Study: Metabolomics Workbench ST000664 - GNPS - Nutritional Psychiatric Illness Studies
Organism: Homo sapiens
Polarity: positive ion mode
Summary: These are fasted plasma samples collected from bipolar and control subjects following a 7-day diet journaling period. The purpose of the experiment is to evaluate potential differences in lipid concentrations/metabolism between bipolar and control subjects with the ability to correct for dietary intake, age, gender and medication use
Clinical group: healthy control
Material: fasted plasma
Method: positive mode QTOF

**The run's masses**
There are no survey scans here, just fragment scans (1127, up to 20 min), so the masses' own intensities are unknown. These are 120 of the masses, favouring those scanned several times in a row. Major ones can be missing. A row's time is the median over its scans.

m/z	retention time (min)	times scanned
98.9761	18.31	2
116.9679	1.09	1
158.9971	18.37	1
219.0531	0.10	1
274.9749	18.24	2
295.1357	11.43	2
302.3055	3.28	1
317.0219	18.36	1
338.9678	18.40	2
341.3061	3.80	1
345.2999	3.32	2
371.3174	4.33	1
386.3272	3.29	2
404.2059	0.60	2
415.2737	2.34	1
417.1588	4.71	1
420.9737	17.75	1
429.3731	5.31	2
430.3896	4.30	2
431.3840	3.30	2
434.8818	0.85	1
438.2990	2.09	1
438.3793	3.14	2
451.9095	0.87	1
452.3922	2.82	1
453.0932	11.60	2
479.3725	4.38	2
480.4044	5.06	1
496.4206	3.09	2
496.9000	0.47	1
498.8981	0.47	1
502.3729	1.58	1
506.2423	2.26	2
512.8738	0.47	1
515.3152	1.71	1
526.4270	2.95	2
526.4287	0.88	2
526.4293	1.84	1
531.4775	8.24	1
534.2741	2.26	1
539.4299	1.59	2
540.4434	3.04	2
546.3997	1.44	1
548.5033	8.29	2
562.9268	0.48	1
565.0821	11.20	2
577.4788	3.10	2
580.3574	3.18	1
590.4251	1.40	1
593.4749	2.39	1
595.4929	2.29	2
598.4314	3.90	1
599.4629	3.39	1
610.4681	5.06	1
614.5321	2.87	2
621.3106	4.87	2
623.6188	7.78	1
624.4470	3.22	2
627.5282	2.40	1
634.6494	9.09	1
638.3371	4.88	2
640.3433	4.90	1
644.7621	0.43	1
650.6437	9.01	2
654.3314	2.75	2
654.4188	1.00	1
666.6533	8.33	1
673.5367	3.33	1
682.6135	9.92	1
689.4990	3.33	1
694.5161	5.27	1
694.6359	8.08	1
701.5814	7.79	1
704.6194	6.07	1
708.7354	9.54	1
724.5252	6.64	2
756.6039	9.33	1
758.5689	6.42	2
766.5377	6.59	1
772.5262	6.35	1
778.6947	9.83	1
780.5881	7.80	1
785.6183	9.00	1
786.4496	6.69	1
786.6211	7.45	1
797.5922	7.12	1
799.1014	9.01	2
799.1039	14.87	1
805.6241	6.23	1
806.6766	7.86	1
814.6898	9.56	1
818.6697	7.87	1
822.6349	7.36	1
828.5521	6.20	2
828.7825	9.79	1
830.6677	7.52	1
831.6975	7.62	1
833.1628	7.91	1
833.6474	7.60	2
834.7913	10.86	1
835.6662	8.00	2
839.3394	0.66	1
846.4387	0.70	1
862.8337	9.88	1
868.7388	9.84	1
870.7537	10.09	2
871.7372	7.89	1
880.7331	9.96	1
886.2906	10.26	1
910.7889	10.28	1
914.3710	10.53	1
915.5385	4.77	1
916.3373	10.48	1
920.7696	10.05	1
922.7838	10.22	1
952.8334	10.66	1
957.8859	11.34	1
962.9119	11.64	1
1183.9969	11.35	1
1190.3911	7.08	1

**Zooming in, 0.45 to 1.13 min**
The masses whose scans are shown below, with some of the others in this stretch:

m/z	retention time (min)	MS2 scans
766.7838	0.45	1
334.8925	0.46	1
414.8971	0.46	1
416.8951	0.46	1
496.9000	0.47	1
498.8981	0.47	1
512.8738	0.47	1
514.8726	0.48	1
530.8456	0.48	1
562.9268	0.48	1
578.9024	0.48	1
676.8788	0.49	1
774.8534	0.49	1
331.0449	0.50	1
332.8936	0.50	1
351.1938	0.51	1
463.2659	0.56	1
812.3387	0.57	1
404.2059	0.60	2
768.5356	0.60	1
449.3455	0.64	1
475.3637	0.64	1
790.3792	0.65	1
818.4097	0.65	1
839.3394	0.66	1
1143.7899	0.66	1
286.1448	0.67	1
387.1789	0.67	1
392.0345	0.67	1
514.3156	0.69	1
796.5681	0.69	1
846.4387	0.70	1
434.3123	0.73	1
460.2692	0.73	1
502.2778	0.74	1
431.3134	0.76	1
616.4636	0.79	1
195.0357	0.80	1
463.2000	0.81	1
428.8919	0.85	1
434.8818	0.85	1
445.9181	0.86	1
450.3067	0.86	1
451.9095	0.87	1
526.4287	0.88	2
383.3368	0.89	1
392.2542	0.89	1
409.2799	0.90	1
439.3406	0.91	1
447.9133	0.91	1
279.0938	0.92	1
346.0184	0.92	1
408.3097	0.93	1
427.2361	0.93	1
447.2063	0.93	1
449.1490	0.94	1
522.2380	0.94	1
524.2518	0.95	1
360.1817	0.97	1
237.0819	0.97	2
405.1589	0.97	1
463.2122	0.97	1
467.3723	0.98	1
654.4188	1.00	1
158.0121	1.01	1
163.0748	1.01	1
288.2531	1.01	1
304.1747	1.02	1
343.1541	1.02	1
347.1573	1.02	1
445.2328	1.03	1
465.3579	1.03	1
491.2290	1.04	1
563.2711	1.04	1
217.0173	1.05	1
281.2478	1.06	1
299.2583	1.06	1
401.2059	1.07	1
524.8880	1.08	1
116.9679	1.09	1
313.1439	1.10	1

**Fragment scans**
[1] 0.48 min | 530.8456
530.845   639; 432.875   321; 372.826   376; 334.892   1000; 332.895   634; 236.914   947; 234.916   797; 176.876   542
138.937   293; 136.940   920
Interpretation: Likely inorganic or metal-containing ion.

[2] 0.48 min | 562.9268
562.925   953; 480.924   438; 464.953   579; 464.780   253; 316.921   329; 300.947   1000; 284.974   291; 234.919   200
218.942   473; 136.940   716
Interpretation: Likely inorganic or metal-containing ion.

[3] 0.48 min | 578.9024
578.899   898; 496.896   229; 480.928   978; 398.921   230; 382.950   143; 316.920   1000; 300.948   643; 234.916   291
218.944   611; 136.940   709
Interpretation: Likely inorganic or metal-containing ion.

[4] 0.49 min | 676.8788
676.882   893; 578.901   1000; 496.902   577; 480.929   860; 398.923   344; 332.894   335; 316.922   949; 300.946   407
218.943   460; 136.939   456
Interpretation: Likely inorganic or metal-containing ion.

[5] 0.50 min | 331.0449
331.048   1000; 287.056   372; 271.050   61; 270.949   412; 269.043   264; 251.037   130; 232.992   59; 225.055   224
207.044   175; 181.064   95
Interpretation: Mass differences fit CO2 to 287.056. Best ion formula, uncertain: C16H11O8+. This scan alone may not settle the call.
Structure candidates for C16H10O8 [M+H]+, most likely first:
  2-(2,6-dicarboxyphenyl)benzene-1,3-dicarboxylic acid, O=C(O)c1cccc(C(=O)O)c1-c1c(C(=O)O)cccc1C(=O)O 10%
  other 90%

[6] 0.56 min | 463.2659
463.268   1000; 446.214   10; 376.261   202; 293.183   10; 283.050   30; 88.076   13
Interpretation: Composition C21H44KO8+; not identified further. This ion alone may not settle the call.

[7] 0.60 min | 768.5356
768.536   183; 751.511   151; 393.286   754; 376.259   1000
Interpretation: Mass differences fit NH3 to 751.511. Best ion formula, uncertain: C42H70N7O6+. This ion alone may not settle the call.

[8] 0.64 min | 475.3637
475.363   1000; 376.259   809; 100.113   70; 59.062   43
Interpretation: Fragments with one fitting formula: 100.113 C6H14N+. Tentative formulas, best first: C27H47N4O3+ 0.13. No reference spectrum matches.

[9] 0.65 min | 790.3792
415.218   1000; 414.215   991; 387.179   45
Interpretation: Likely formula C22H26O6 ([2M+NH4]+, ion C44H56NO12+). This ion alone may not settle the call.

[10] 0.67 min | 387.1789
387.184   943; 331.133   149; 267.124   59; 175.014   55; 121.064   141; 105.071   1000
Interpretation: Fragments: 267.124 C14H19O5+, 121.064 C8H9O+, 105.071 C8H9+. [M+H]+ of C22H26O6; best candidate, uncertain: Cc1ccc(C2OC3COC(c4ccc(C)cc4)OC3C(C(O)CO)O2)cc1.
Structure candidates for C22H26O6 [M+H]+, most likely first:
  Cc1ccc(C2OC3COC(c4ccc(C)cc4)OC3C(C(O)CO)O2)cc1 51%
  Cc1ccc(C2OCC(C(O)C(O)C3COC(c4ccc(C)cc4)O3)O2)cc1 5%
  other 44%

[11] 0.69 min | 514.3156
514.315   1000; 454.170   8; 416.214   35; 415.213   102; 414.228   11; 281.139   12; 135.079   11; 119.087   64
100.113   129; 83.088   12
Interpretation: Fragments with one fitting formula: 119.087 C9H11+, 100.113 C6H14N+. No confident formula. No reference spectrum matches.

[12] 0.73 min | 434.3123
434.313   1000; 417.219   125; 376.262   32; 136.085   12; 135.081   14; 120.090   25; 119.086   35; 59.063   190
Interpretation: Fragments with one fitting formula: 135.081 C9H11O+, 119.086 C9H11+. No confident formula. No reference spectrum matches.

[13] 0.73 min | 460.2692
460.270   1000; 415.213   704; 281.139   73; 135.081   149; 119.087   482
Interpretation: Mass differences fit C2H7N to 415.213. Best ion formula, uncertain: C26H38NO6+.

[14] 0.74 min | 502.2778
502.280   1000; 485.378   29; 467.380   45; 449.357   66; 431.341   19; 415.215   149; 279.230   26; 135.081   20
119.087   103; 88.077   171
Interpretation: Fragments with one fitting formula: 119.087 C9H11+, 88.077 C4H10NO+. Tentative formulas, best first: C28H40NO7+ 0.10. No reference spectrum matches.

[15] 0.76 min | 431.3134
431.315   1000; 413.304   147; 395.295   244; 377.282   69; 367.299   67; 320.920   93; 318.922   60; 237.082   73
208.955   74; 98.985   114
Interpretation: Mass differences fit H2O to 413.304, 2 H2O to 395.295, 3 H2O to 377.282, CH2O2 + H2O to 367.299. [M+H]+ of C27H42O4; best candidate, uncertain: CC(CCCC(C)C1CCC2C3C(O)CC4=CC(=O)CCC4(C)C3CCC12C)C(=O)O. Likely class: Steroids and steroid derivatives.
Structure candidates for C27H42O4 [M+H]+, most likely first:
  CC(CCCC(C)C1CCC2C3C(O)CC4=CC(=O)CCC4(C)C3CCC12C)C(=O)O 57%
  CC(CCCC(C)C1(O)CCC2C3CCC4=CC(=O)CCC4(C)C3CCC21C)C(=O)O 5%
  CC(CCCC(C)C1C(O)CC2C3CC=C4CC(=O)CCC4(C)C3CCC21C)C(=O)O 4%
  other 34%

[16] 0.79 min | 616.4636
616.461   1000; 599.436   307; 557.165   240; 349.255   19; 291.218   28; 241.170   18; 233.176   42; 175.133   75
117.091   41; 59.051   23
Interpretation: Mass differences fit NH3 to 599.436. Likely PPG (10), CC(O)COC(C)COC(C)COC(C)COC(C)COC(C)COC(C)COC(C)COC(C)COC(C)CO (C30H62O11, [M+NH4]+).
Structure candidates for C30H62O11 [M+NH4]+, most likely first:
  PPG (10), CC(O)COC(C)COC(C)COC(C)COC(C)COC(C)COC(C)COC(C)COC(C)COC(C)CO 81%
  CC(O)COC(C)COC(C)COC(C)COC(C)COCC(C)OCC(C)OCC(C)OCC(C)OCC(C)O 5%
  other 14%

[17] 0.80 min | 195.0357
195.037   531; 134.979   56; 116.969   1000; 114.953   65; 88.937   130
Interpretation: Likely inorganic or metal-containing ion.

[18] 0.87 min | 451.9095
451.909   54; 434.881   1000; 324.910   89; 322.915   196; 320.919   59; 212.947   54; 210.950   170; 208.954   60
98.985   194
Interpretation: Likely inorganic or metal-containing ion.

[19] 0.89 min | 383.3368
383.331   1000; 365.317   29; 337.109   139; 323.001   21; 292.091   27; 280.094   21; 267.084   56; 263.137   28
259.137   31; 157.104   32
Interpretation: No confident formula. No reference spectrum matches.

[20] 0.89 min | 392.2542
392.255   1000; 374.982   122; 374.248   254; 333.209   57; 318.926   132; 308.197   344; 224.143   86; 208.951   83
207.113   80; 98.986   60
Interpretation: Assigned product ions: 308.197 C16H26N3O3+, 207.113 C11H15N2O2+. Likely formula C21H33N3O4 ([M+H]+, ion C21H34N3O4+).

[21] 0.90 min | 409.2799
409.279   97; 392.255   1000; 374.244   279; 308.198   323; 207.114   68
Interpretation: Elutes with scan 20, and the two masses fit one molecule, C21H33N3O4, as [M+H]+ there and [M+NH4]+ here. So this ion is probably C21H37N4O4+.
Structure candidates for C21H33N3O4 [M+NH4]+, most likely first:
  CC(C)(C)C(=O)Nc1cc(NC(=O)C(C)(C)C)c(O)c(NC(=O)C(C)(C)C)c1 (in silico) 17%
  other 83%

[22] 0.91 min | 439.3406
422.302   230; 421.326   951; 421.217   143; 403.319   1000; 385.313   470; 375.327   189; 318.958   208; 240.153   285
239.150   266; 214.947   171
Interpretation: Mass differences fit 2 H2O to 403.319, CH2O2 + H2O to 375.327. No confident formula. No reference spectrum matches.

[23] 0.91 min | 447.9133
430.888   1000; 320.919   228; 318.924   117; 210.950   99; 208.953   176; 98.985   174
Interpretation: Likely inorganic or metal-containing ion.

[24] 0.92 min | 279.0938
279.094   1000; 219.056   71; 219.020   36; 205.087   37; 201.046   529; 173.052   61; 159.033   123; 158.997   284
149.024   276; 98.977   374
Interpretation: Mass differences fit C6H6 to 201.046. Triphenylphosphine oxide, O=P(c1ccccc1)(c1ccccc1)c1ccccc1 or a close isomer (C18H15OP, [M+H]+).

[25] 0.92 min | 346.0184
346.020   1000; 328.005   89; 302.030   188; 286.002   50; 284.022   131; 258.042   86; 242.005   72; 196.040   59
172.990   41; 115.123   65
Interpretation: Likely metal adduct ion.

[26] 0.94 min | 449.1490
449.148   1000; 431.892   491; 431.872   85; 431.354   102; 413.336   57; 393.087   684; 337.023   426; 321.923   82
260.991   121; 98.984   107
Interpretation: Mass differences fit C4H8 to 393.087. Best ion formula, uncertain: C19H31O8P2+. This scan alone may not settle the call.
Structure candidates for C19H30O8P2 [M+H]+, most likely first:
  CC(C)(C)c1ccc(OP2(=O)OCC3(COP(=O)(O)OC3)CO2)c(C(C)(C)C)c1 32%
  other 68%

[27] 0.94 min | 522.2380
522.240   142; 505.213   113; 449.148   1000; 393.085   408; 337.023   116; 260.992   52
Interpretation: Mass differences fit NH3 to 505.213. No confident formula. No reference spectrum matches.

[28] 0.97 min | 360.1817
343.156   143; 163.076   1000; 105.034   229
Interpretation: Mass differences fit NH3 to 343.156. Tentatively Di(propylene glycol) dibenzoate, CC(COCC(C)OC(=O)c1ccccc1)OC(=O)c1ccccc1 or a related isomer (C20H22O5, [M+NH4]+).
Structure candidates for C20H22O5 [M+NH4]+, most likely first:
  Di(propylene glycol) dibenzoate, CC(COCC(C)OC(=O)c1ccccc1)OC(=O)c1ccccc1 40%
  3-(3-benzoyloxypropoxy)propyl benzoate, O=C(OCCCOCCCOC(=O)c1ccccc1)c1ccccc1 8%
  2-(2-benzoyloxypropoxy)propyl benzoate, CC(COC(=O)c1ccccc1)OCC(C)OC(=O)c1ccccc1 4%
  2-(1-benzoyloxypropan-2-yloxy)propyl benzoate, CC(COC(=O)c1ccccc1)OC(C)COC(=O)c1ccccc1 3%
  other 45%

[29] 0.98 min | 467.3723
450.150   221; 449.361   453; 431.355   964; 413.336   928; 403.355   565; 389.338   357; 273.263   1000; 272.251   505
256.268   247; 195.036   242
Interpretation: Mass differences fit H2O to 449.361, 2 H2O to 431.355, CH2O2 + H2O to 403.355. Best ion formula, uncertain: C28H51O5+. This scan alone may not settle the call.

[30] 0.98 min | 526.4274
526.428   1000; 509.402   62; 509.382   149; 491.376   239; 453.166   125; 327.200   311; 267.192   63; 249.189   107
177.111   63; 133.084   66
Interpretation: Mass differences fit NH3 to 509.402. Composition C27H60NO8+; not identified further. This scan alone may not settle the call.

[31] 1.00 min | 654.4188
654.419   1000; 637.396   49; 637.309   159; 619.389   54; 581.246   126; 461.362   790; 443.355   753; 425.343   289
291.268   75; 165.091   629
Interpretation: Tentative formulas, best first: C35H60NO10+ 0.31. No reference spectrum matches.

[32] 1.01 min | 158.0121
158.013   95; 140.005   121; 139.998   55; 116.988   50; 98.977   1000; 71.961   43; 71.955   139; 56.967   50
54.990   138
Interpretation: Likely inorganic or metal-containing ion.

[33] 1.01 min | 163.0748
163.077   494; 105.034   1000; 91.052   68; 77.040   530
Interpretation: Best ion formula, uncertain: C10H11O2+. This scan alone may not settle the call.
Structure candidates, most likely first:
  Benzoylacetone, CC(=O)CC(=O)c1ccccc1 as [M+H]+ 18%
  Allyl benzoate, C=CCOC(=O)c1ccccc1 as [M+H]+ 8%
  3-hydroxypropyl benzoate, O=C(OCCCO)c1ccccc1 as [M+H-H2O]+ 4%
  other 70%

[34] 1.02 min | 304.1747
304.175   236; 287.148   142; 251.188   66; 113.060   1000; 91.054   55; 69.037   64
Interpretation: Mass differences fit NH3 to 287.148. Peaks explained: 287.148 C14H23O6+, 113.060 C6H9O2+, 91.054 C7H7+. Likely C=C(C)C(=O)OCCOCCOCCOC(=O)C(=C)C (C14H22O6, [M+NH4]+).
Structure candidates for C14H22O6 [M+NH4]+, most likely first:
  C=C(C)C(=O)OCCOCCOCCOC(=O)C(=C)C 78%
  other 22%

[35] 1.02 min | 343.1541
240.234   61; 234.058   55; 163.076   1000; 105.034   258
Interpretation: Elutes with scan 28, and together they fit one molecule, C20H22O5, as [M+NH4]+ there and [M+H]+ here. [M+H]+ of C20H22O5; best candidate, uncertain: Di(propylene glycol) dibenzoate, CC(COCC(C)OC(=O)c1ccccc1)OC(=O)c1ccccc1. Likely class: Benzene and substituted derivatives.
Structure candidates for C20H22O5 [M+H]+, most likely first:
  Di(propylene glycol) dibenzoate, CC(COCC(C)OC(=O)c1ccccc1)OC(=O)c1ccccc1 68%
  2-(2-benzoyloxypropoxy)propyl benzoate, CC(COC(=O)c1ccccc1)OCC(C)OC(=O)c1ccccc1 9%
  3-(3-benzoyloxypropoxy)propyl benzoate, O=C(OCCCOCCCOC(=O)c1ccccc1)c1ccccc1 8%
  2-(1-benzoyloxypropan-2-yloxy)propyl benzoate, CC(COC(=O)c1ccccc1)OC(C)COC(=O)c1ccccc1 8%
  other 7%

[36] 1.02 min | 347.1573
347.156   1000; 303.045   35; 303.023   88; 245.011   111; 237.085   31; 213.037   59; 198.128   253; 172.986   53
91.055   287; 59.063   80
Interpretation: Likely formula C22H22N2S ([M+H]+, ion C22H23N2S+). This scan alone may not settle the call.
Structure candidates for C22H22N2S [M+H]+, most likely first:
  1,1,3-tribenzylthiourea, S=C(NCc1ccccc1)N(Cc1ccccc1)Cc1ccccc1 24%
  other 76%

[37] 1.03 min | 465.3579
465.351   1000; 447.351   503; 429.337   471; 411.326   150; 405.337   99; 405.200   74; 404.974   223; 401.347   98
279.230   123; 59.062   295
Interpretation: Mass differences fit 2 H2O to 429.337, 3 H2O to 411.326, C2H4O2 to 405.337. No confident formula. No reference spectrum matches.

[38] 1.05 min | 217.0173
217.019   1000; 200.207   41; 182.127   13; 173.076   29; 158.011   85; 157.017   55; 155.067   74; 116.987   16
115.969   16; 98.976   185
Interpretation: Likely iron adduct ion: FeC10H11NO+.

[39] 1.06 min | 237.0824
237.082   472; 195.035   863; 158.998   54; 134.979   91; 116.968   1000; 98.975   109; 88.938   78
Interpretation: Likely inorganic or metal-containing ion.

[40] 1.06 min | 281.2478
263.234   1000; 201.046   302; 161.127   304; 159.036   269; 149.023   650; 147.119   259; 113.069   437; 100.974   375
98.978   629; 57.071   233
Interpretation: Fragments with one fitting formula: 57.071 C4H9+. No confident formula. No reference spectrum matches.

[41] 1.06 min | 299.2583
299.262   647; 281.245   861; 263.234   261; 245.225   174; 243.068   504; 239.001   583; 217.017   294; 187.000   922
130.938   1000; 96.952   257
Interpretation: No confident formula. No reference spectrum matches.

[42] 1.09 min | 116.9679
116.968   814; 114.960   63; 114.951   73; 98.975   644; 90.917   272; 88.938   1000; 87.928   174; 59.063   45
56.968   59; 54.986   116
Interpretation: Likely inorganic or metal-containing ion.

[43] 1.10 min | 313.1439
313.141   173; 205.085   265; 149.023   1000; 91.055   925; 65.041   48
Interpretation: [M+H]+ of C19H20O4; probably Benzyl butyl phthalate, CCCCOC(=O)c1ccccc1C(=O)OCc1ccccc1 or a near isomer.
Structure candidates for C19H20O4 [M+H]+, most likely first:
  Benzyl butyl phthalate, CCCCOC(=O)c1ccccc1C(=O)OCc1ccccc1 46%
  other 54%

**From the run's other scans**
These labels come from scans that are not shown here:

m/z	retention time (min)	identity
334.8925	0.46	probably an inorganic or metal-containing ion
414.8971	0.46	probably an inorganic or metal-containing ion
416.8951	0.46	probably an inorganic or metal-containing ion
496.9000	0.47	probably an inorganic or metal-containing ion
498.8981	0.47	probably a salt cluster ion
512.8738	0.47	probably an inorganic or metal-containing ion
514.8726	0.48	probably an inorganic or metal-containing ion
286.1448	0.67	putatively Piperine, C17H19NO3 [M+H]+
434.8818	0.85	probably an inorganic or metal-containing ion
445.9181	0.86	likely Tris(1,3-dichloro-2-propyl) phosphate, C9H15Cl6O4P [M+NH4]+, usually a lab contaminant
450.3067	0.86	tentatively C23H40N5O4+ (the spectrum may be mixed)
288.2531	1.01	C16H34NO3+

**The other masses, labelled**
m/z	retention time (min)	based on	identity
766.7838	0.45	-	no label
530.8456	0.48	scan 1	probably an inorganic or metal-containing ion
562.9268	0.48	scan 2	probably an inorganic or metal-containing ion
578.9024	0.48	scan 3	probably an inorganic or metal-containing ion
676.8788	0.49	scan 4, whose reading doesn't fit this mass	no label
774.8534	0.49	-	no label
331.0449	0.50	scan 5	tentatively C16H11O8+
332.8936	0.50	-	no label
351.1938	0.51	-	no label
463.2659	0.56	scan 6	probably C21H44KO8+
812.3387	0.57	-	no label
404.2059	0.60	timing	probably [M+NH4]+ of the molecule that gives 387.1789 (C22H26O6)
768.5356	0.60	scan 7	tentatively C42H70N7O6+
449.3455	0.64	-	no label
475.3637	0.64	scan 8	no label
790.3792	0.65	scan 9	probably C22H26O6 [2M+NH4]+
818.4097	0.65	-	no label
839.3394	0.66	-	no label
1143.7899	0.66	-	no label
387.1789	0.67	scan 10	tentatively Cc1ccc(C2OC3COC(c4ccc(C)cc4)OC3C(C(O)CO)O2)cc1, C22H26O6 [M+H]+
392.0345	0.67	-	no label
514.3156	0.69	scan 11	no label
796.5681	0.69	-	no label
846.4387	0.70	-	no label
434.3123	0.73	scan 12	no label
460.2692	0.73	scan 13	tentatively C26H38NO6+
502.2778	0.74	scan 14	no label
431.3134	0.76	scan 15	tentatively CC(CCCC(C)C1CCC2C3C(O)CC4=CC(=O)CCC4(C)C3CCC12C)C(=O)O, C27H42O4 [M+H]+
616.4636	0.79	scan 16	likely PPG (10), C30H62O11 [M+NH4]+, usually a lab contaminant
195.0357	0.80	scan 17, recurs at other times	probably an inorganic or metal-containing ion (perhaps background, or a peak's tail)
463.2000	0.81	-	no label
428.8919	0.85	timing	probably [M+H]+ of the molecule that gives 445.9181 (likely Tris(1,3-dichloro-2-propyl) phosphate), usually a lab contaminant
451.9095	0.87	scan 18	probably an inorganic or metal-containing ion
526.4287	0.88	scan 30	probably C27H60NO8+
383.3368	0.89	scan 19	no label
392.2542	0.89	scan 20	probably C21H33N3O4 [M+H]+
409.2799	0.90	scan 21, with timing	probably [M+NH4]+ of the molecule that gives 392.2542 (C21H33N3O4)
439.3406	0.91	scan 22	no label
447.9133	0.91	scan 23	probably an inorganic or metal-containing ion
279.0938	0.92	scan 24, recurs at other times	likely Triphenylphosphine oxide or an isomer, C18H15OP [M+H]+, usually a lab contaminant (perhaps background, or a peak's tail)
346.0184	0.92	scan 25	probably a metal adduct ion
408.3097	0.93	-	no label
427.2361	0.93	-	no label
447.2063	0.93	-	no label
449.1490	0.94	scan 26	tentatively C19H31O8P2+
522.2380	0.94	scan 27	no label
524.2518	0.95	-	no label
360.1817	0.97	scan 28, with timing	probably [M+NH4]+ of the molecule that gives 343.1541 (tentatively Di(propylene glycol) dibenzoate), usually a lab contaminant
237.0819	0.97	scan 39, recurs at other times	probably an inorganic or metal-containing ion (perhaps background, or a peak's tail)
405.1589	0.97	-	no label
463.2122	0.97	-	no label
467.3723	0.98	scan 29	tentatively C28H51O5+
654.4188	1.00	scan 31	no label
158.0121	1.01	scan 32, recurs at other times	probably an inorganic or metal-containing ion (perhaps background, or a peak's tail)
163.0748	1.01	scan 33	tentatively C10H11O2+
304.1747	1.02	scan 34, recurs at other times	likely C=C(C)C(=O)OCCOCCOCCOC(=O)C(=C)C, C14H22O6 [M+NH4]+, usually a lab contaminant (perhaps background, or a peak's tail)
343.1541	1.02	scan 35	tentatively Di(propylene glycol) dibenzoate, C20H22O5 [M+H]+, usually a lab contaminant
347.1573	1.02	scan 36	probably C22H22N2S [M+H]+
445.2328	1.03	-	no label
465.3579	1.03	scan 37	no label
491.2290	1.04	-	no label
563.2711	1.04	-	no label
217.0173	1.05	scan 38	probably an iron adduct ion
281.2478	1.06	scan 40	no label
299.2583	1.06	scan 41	no label
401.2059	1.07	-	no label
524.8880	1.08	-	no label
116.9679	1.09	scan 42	probably an inorganic or metal-containing ion
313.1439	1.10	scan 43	likely Benzyl butyl phthalate or an isomer, C19H20O4 [M+H]+, usually a lab contaminant

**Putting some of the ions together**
- At 0.67 min, 2 masses probably come from one molecule, tentatively Cc1ccc(C2OC3COC(c4ccc(C)cc4)OC3C(C(O)CO)O2)cc1 (C22H26O6): 387.1789 [M+H]+ and 404.2059 [M+NH4]+.
- At 0.86 min, 2 masses probably come from one molecule, likely Tris(1,3-dichloro-2-propyl) phosphate (C9H15Cl6O4P), usually a lab contaminant: 445.9181 [M+NH4]+ and 428.8919 [M+H]+.
- At 0.89 min, 2 masses probably come from one molecule, C21H33N3O4: 392.2542 [M+H]+ and 409.2799 [M+NH4]+.
- At 1.02 min, 2 masses probably come from one molecule, tentatively Di(propylene glycol) dibenzoate (C20H22O5), usually a lab contaminant: 343.1541 [M+H]+ and 360.1817 [M+NH4]+.